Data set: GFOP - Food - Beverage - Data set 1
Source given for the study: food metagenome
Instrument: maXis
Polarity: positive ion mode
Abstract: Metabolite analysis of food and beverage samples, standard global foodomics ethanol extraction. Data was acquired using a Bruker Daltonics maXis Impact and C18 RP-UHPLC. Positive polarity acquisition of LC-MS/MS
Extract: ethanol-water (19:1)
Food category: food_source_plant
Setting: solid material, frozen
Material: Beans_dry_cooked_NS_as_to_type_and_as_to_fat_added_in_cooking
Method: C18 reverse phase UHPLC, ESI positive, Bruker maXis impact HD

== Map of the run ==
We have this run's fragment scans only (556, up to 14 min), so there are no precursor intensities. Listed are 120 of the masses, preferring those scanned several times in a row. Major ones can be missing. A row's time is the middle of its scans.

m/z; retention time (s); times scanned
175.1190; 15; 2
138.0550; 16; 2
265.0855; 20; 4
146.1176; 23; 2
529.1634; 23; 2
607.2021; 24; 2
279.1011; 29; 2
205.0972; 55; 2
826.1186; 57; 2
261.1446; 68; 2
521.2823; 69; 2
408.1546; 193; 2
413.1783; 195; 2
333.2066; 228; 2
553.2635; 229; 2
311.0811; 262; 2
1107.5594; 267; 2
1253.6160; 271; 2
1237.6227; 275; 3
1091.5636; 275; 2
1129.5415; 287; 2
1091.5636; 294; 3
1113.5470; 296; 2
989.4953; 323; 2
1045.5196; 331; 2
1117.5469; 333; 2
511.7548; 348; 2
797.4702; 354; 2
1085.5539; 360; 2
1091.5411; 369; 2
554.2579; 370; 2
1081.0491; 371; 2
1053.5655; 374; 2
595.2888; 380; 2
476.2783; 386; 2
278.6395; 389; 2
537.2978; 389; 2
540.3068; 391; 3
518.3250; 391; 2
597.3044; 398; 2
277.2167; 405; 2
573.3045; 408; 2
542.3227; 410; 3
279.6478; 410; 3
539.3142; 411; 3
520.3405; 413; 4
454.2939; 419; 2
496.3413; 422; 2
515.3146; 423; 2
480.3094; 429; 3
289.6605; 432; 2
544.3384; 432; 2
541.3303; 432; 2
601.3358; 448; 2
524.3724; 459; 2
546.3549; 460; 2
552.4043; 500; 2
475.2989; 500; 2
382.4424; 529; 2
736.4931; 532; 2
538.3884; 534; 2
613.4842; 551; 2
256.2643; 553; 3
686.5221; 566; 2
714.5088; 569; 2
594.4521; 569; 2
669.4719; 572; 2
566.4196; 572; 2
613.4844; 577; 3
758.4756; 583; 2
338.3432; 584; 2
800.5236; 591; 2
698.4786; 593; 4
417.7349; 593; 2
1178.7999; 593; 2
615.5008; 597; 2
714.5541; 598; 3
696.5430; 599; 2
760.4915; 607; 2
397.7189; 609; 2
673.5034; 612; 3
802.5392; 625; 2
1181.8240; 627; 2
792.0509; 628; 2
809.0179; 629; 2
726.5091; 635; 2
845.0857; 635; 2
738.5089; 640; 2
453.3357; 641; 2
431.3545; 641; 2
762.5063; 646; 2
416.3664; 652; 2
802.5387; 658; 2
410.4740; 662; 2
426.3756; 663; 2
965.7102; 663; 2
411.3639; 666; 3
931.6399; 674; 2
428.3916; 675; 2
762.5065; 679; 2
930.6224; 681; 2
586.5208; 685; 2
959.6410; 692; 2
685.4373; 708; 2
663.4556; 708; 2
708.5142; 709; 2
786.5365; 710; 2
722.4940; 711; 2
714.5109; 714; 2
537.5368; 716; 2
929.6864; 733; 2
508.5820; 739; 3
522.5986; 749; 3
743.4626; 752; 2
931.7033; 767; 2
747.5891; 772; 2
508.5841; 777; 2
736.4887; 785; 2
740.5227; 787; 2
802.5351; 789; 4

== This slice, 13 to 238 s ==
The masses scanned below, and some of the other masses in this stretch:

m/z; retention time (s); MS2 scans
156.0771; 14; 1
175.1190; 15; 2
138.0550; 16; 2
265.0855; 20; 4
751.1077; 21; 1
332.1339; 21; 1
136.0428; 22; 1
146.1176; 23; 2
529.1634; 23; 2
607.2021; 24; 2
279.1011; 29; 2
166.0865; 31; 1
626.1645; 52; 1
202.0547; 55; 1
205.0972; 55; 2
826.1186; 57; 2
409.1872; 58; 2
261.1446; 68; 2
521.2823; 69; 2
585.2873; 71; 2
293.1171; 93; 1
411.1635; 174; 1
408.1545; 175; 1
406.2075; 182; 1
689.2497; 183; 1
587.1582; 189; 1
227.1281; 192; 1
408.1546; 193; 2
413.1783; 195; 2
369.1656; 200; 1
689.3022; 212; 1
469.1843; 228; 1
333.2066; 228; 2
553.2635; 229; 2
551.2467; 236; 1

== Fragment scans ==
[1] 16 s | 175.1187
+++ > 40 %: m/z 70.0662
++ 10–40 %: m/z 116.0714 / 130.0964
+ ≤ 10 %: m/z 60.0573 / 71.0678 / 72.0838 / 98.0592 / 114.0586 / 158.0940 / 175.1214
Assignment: Tentatively Arginine, NC(N)=NCCCC(N)C(=O)O or a related isomer (C6H14N4O2, [M+H]+). Class: Carboxylic acids and derivatives. This scan alone may not settle the call.
Chance of each structure for C6H14N4O2 [M+H]+:
  Arginine, NC(N)=NCCCC(N)C(=O)O (0.26)
  none of these (0.74)
Peak assignments:
  70.0662 = C4H8N+
  116.0714 = C5H10NO2+ (loss of CH5N3)
  175.1214 = C6H15N4O2+ (precursor)

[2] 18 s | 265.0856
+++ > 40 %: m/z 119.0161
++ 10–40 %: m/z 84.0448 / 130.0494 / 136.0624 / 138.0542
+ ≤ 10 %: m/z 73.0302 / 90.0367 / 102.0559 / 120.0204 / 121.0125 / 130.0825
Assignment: Tentatively CC(CSCC(N)C(=O)NCC(=O)O)C(=O)O or a related isomer (C9H16N2O5S, [M+H]+). Class: Carboxylic acids and derivatives. This scan alone may not settle the call.
Peak assignments:
  84.0448 = C4H6NO+
  119.0161 = C4H7O2S+
  130.0494 = C5H8NO3+

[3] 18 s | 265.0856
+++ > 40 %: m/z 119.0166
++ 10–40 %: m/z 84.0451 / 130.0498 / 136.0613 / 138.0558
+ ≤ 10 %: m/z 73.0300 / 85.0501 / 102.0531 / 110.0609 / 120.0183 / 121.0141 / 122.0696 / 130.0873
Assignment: Tentatively Glutamyl-S-methylcysteine, CSCC(NC(=O)CCC(N)C(=O)O)C(=O)O (C9H16N2O5S, [M+H]+). Class: Carboxylic acids and derivatives.
Chance of each structure for C9H16N2O5S [M+H]+:
  Glutamyl-S-methylcysteine, CSCC(NC(=O)CCC(N)C(=O)O)C(=O)O (0.70)
  none of these (0.30)
Peak assignments:
  84.0451 = C4H6NO+
  119.0166 = C4H7O2S+
  121.0141 = C3H5O5+
  130.0498 = C5H8NO3+
  136.0613 = C4H10NO4+
  138.0558 = C7H8NO2+

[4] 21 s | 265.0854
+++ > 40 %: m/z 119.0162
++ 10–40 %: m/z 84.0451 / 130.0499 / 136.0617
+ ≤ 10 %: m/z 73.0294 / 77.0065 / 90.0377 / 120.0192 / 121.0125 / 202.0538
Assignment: Likely Glutamyl-S-methylcysteine, CSCC(NC(=O)CCC(N)C(=O)O)C(=O)O (C9H16N2O5S, [M+H]+). Class: Carboxylic acids and derivatives.
Chance of each structure for C9H16N2O5S [M+H]+:
  Glutamyl-S-methylcysteine, CSCC(NC(=O)CCC(N)C(=O)O)C(=O)O (0.71)
  none of these (0.29)
Peak assignments:
  73.0294 = C3H5O2+
  84.0451 = C4H6NO+
  119.0162 = C4H7O2S+ (*C(CSC)C(=O)O)
  130.0499 = C5H8NO3+ (*C(=O)CCC(N)C(=O)O)
  136.0617 = C4H10NO4+

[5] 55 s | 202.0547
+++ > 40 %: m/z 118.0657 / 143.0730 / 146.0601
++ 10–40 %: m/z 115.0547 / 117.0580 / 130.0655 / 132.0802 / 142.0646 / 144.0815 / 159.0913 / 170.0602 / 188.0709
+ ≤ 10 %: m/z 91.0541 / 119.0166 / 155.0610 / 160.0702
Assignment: By mass alone: 130.0655 C9H8N+, 91.0541 C7H7+. Possible markers: 130.0655 (indole methylene).

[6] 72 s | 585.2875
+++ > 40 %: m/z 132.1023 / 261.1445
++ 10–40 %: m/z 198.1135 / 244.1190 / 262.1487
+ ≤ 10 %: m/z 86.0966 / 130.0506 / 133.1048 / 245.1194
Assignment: By mass alone: 132.1023 C6H14NO2+, 130.0506 C5H8NO3+, 86.0966 C5H12N+.

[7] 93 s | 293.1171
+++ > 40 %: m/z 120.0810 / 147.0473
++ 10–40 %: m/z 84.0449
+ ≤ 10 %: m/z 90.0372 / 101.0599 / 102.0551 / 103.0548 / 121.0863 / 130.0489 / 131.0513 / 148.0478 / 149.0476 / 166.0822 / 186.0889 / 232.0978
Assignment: By mass alone: 120.0810 C8H10N+, 103.0548 C8H7+, 84.0449 C4H6NO+. Possible markers: 120.0810 (phenylalanine immonium), 84.0449 (glutamate or glutamine fragment). Tentative formulas, best first: C11H21N2O5S+, score 0.33.

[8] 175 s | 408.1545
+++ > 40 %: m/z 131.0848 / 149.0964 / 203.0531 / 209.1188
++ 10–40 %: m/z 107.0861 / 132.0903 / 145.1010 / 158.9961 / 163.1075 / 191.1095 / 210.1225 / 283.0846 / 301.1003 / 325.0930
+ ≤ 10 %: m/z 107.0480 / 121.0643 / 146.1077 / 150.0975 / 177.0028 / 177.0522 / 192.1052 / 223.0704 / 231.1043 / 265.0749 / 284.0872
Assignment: By mass alone: 163.1075 C6H15N2O3+, 145.1010 C11H13+, 107.0861 C8H11+.

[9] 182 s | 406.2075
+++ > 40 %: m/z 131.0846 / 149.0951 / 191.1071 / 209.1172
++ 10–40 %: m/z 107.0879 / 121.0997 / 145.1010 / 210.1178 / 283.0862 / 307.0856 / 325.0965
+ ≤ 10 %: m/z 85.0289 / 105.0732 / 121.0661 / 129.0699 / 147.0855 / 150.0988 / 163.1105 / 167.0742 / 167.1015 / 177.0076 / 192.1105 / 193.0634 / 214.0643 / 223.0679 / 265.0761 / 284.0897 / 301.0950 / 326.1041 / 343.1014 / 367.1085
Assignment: Ion formula probably C18H32NO9+. This ion alone may not settle the call.

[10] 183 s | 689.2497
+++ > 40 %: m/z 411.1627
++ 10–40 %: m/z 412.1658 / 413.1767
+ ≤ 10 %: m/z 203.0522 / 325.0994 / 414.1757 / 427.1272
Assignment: Tentative formulas, best first: C40H37N2O9+, score 0.11; C38H38N2NaO9+, score 0.10.

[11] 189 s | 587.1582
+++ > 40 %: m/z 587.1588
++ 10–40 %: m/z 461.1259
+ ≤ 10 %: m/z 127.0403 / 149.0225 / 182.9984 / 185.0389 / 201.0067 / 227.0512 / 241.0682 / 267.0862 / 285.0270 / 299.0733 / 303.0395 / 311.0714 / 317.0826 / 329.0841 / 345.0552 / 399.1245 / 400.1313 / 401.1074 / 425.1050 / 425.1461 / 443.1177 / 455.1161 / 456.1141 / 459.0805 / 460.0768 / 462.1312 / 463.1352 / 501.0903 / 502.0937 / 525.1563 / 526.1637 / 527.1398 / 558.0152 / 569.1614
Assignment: Tentatively Cc1occc(=O)c1OC1OC(COC(=O)CC(C)(O)CC(=O)O)C(O)C(O)C1OC1OCC(O)(CO)C1O or a related isomer (C23H32O16, [M+Na]+).
Peak assignments:
  127.0403 = C6H7O3+
  267.0862 = C13H15O6+
  299.0733 = C11H16NaO8+
  317.0826 = C20H13O4+
  329.0841 = C12H18NaO9+
  425.1461 = C20H25O10+
  455.1161 = C18H24NaO12+
  459.0805 = C18H19O14+
  461.1259 = C17H26NaO13+
  527.1398 = C21H28NaO14+ (loss of C2H4O2)
  587.1588 = C23H32NaO16+ (precursor)

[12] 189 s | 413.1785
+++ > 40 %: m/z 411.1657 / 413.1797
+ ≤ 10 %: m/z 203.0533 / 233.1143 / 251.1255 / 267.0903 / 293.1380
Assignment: Ion C18H30NaO9+, likely [M+Na]+ of C18H30O9; structure open.

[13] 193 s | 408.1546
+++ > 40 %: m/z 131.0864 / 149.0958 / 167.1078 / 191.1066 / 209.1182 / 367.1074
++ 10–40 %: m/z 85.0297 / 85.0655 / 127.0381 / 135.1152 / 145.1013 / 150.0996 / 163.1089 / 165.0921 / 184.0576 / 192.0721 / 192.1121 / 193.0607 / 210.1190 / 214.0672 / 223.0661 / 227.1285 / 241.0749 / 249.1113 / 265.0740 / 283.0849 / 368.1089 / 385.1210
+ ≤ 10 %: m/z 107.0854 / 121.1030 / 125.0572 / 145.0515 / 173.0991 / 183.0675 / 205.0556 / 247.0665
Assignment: By mass alone: 167.1078 C10H15O2+, 165.0921 C10H13O2+, 145.1013 C11H13+, 145.0515 C7H5N4+, 131.0864 C10H11+, 107.0854 C8H11+, 85.0655 C5H9O+.

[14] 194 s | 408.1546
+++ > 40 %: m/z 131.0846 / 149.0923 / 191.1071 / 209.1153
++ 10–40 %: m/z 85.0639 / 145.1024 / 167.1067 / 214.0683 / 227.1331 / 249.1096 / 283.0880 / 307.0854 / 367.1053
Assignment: By mass alone: 149.0923 C5H13N2O3+, 145.1024 C11H13+.

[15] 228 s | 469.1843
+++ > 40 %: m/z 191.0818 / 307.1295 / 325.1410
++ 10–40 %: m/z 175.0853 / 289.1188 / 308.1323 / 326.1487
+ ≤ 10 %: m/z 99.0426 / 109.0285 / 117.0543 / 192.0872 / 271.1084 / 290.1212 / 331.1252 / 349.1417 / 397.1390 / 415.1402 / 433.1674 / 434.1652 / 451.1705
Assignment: Ion formula probably C21H29N2O10+.
Peak assignments:
  109.0285 = C6H5O2+
  117.0543 = C5H9O3+
  191.0818 = C10H11N2O2+
  289.1188 = C15H17N2O4+
  307.1295 = C15H19N2O5+
  325.1410 = C15H21N2O6+
  326.1487 = C15H22N2O6+•
  349.1417 = C17H21N2O6+
  397.1390 = C21H21N2O6+
  451.1705 = C21H27N2O9+ (loss of H2O)

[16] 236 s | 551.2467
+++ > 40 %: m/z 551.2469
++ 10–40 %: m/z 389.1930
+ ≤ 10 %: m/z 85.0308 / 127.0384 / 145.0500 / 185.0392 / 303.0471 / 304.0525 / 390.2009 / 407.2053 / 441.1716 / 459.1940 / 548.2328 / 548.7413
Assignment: Ion C26H40NaO11+, likely [M+Na]+ of C26H40O11; structure open.
Peak assignments:
  145.0500 = C6H9O4+
  303.0471 = C13H12NaO7+
  389.1930 = C20H30NaO6+
  390.2009 = C20H31NaO6+•
  407.2053 = C20H32NaO7+
  551.2469 = C26H40NaO11+ (precursor)

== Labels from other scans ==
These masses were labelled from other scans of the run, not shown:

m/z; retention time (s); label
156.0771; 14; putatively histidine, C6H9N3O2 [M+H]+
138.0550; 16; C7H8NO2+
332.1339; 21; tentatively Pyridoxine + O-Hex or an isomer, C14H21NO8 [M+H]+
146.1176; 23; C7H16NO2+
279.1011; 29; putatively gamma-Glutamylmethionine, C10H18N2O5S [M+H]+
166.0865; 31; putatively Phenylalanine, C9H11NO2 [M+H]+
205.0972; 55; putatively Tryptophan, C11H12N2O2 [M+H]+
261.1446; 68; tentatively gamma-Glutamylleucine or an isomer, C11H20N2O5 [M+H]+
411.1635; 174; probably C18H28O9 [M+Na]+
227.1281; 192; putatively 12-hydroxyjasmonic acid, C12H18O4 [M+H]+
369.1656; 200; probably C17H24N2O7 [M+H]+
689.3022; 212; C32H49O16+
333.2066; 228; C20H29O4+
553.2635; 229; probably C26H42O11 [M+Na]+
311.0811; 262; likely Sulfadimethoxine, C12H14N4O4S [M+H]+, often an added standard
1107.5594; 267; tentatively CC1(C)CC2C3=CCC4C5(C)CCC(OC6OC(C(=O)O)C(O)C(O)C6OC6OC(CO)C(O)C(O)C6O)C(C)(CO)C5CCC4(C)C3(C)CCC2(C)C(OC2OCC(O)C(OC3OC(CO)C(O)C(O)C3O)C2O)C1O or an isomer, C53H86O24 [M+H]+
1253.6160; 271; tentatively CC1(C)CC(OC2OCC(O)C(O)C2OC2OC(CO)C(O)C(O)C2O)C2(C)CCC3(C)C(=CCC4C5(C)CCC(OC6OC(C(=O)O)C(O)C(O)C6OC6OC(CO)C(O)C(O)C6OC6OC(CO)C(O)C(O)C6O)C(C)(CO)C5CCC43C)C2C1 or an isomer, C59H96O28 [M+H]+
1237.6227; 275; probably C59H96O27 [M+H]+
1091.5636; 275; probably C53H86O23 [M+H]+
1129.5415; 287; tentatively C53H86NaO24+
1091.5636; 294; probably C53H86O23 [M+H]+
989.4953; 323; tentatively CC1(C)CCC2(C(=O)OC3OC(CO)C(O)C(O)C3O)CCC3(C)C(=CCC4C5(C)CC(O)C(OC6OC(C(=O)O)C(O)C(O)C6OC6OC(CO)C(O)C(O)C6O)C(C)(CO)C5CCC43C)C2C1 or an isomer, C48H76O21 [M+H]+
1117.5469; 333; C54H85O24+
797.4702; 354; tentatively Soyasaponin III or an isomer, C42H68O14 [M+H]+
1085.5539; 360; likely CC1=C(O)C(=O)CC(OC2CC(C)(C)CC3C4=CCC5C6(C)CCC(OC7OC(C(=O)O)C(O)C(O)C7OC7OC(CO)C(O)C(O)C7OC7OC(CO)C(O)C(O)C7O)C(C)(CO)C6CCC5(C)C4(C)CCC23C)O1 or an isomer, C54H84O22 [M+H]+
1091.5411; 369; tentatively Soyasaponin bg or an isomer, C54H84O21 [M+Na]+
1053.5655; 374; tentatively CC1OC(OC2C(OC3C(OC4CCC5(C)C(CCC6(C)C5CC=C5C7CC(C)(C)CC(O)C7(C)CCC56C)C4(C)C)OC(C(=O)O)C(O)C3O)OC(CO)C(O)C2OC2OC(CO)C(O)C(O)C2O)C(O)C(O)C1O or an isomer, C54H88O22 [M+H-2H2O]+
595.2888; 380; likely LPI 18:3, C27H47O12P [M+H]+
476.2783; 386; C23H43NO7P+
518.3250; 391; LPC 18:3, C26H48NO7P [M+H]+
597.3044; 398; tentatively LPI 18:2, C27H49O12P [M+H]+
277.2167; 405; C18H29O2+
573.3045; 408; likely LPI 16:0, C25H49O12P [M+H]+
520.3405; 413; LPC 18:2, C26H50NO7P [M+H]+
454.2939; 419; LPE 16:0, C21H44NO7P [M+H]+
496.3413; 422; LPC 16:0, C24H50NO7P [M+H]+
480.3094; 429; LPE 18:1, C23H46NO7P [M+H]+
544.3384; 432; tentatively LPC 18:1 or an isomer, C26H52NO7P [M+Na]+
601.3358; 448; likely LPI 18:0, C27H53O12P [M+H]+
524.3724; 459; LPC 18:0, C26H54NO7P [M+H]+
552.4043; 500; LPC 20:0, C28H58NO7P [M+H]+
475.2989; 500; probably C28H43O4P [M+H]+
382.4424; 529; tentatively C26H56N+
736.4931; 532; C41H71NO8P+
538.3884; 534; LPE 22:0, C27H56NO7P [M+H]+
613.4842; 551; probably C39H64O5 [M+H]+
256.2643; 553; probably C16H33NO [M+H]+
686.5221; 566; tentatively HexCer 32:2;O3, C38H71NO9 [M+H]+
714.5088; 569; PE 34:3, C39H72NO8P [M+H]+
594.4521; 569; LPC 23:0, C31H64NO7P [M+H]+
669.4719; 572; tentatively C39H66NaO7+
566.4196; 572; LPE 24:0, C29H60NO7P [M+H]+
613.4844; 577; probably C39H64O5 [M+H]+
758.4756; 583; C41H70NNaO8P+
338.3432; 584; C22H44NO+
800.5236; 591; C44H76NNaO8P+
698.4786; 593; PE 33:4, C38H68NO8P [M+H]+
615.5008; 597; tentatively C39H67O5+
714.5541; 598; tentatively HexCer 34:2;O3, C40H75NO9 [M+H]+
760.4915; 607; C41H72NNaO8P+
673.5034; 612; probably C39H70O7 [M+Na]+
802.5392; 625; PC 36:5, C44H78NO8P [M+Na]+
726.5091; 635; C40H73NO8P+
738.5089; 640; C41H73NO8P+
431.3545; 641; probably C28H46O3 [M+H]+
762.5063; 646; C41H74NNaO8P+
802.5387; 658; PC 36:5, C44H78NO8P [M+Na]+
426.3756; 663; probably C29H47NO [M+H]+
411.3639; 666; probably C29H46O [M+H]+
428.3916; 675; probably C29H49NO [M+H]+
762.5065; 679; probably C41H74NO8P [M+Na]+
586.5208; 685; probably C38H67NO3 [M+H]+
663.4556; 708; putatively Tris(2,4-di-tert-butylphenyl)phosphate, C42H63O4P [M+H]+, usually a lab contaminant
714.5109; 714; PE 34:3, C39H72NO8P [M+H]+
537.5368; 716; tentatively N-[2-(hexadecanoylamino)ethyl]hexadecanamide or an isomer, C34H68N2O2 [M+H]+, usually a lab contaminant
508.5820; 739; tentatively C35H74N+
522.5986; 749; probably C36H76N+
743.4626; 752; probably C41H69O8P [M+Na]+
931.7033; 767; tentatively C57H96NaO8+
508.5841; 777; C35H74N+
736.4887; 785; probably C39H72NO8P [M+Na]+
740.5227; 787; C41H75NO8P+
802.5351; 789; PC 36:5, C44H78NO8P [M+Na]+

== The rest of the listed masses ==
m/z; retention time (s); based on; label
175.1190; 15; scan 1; tentatively Arginine or an isomer, C6H14N4O2 [M+H]+
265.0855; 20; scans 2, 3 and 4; likely Glutamyl-S-methylcysteine, C9H16N2O5S [M+H]+
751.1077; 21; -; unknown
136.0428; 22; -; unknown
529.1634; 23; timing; probably [2M+H]+ of the molecule that gives 265.0855 (likely Glutamyl-S-methylcysteine)
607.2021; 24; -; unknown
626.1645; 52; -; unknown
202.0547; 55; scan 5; unknown
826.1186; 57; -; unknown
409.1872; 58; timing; probably [2M+H]+ of the molecule that gives 205.0972 (putatively Tryptophan)
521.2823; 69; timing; probably [2M+H]+ of the molecule that gives 261.1446 (tentatively gamma-Glutamylleucine or an isomer)
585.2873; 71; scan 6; unknown
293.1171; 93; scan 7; unknown
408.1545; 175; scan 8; unknown
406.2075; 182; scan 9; tentatively C18H32NO9+
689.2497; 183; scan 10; unknown
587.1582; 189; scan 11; tentatively Cc1occc(=O)c1OC1OC(COC(=O)CC(C)(O)CC(=O)O)C(O)C(O)C1OC1OCC(O)(CO)C1O or an isomer, C23H32O16 [M+Na]+
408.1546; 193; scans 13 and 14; unknown
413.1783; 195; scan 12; probably C18H30O9 [M+Na]+
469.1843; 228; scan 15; tentatively C21H29N2O10+
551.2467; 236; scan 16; probably C26H40O11 [M+Na]+
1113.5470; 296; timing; probably [M+Na]+ of the molecule that gives 1091.5636 (C53H86O23)
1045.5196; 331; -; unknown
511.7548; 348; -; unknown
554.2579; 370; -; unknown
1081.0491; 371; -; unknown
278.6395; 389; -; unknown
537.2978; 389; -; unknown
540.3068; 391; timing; probably [M+Na]+ of the molecule that gives 518.3250 (LPC 18:3)
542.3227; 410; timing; probably [M+Na]+ of the molecule that gives 520.3405 (LPC 18:2)
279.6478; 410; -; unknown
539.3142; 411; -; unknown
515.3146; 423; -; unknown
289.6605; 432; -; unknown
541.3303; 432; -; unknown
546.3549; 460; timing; probably [M+Na]+ of the molecule that gives 524.3724 (LPC 18:0)
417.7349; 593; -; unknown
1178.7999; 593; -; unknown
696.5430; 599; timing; probably [M+H-H2O]+ of the molecule that gives 714.5541 (tentatively HexCer 34:2;O3)
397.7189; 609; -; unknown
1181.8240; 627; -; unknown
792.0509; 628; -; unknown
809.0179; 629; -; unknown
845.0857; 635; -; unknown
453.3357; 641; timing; probably [M+Na]+ of the molecule that gives 431.3545 (C28H46O3)
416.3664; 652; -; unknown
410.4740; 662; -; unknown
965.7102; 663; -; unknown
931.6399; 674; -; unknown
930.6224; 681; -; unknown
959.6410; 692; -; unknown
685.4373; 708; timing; probably [M+Na]+ of the molecule that gives 663.4556 (putatively Tris(2,4-di-tert-butylphenyl)phosphate), usually a lab contaminant
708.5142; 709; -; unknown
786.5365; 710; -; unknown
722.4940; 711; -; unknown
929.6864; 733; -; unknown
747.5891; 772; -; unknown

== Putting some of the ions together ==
- At 20 s, 2 masses probably come from one molecule, likely Glutamyl-S-methylcysteine (C9H16N2O5S): 265.0855 [M+H]+ and 529.1634 [2M+H]+.
- At 55 s, 2 masses probably come from one molecule, putatively Tryptophan (C11H12N2O2): 205.0972 [M+H]+ and 409.1872 [2M+H]+.
- At 68 s, 2 masses probably come from one molecule, tentatively gamma-Glutamylleucine or an isomer (C11H20N2O5): 261.1446 [M+H]+ and 521.2823 [2M+H]+.
- At 294 s, 2 masses probably come from one molecule, C53H86O23: 1091.5636 [M+H]+ and 1113.5470 [M+Na]+.
- At 391 s, 2 masses probably come from one molecule, LPC 18:3 (C26H48NO7P): 518.3250 [M+H]+ and 540.3068 [M+Na]+.
- At 413 s, 2 masses probably come from one molecule, LPC 18:2 (C26H50NO7P): 520.3405 [M+H]+ and 542.3227 [M+Na]+.
- At 459 s, 2 masses probably come from one molecule, LPC 18:0 (C26H54NO7P): 524.3724 [M+H]+ and 546.3549 [M+Na]+.
- At 598 s, 2 masses probably come from one molecule, tentatively HexCer 34:2;O3 (C40H75NO9): 714.5541 [M+H]+ and 696.5430 [M+H-H2O]+.
- At 641 s, 2 masses probably come from one molecule, C28H46O3: 431.3545 [M+H]+ and 453.3357 [M+Na]+.
- At 708 s, 2 masses probably come from one molecule, putatively Tris(2,4-di-tert-butylphenyl)phosphate (C42H63O4P), usually a lab contaminant: 663.4556 [M+H]+ and 685.4373 [M+Na]+.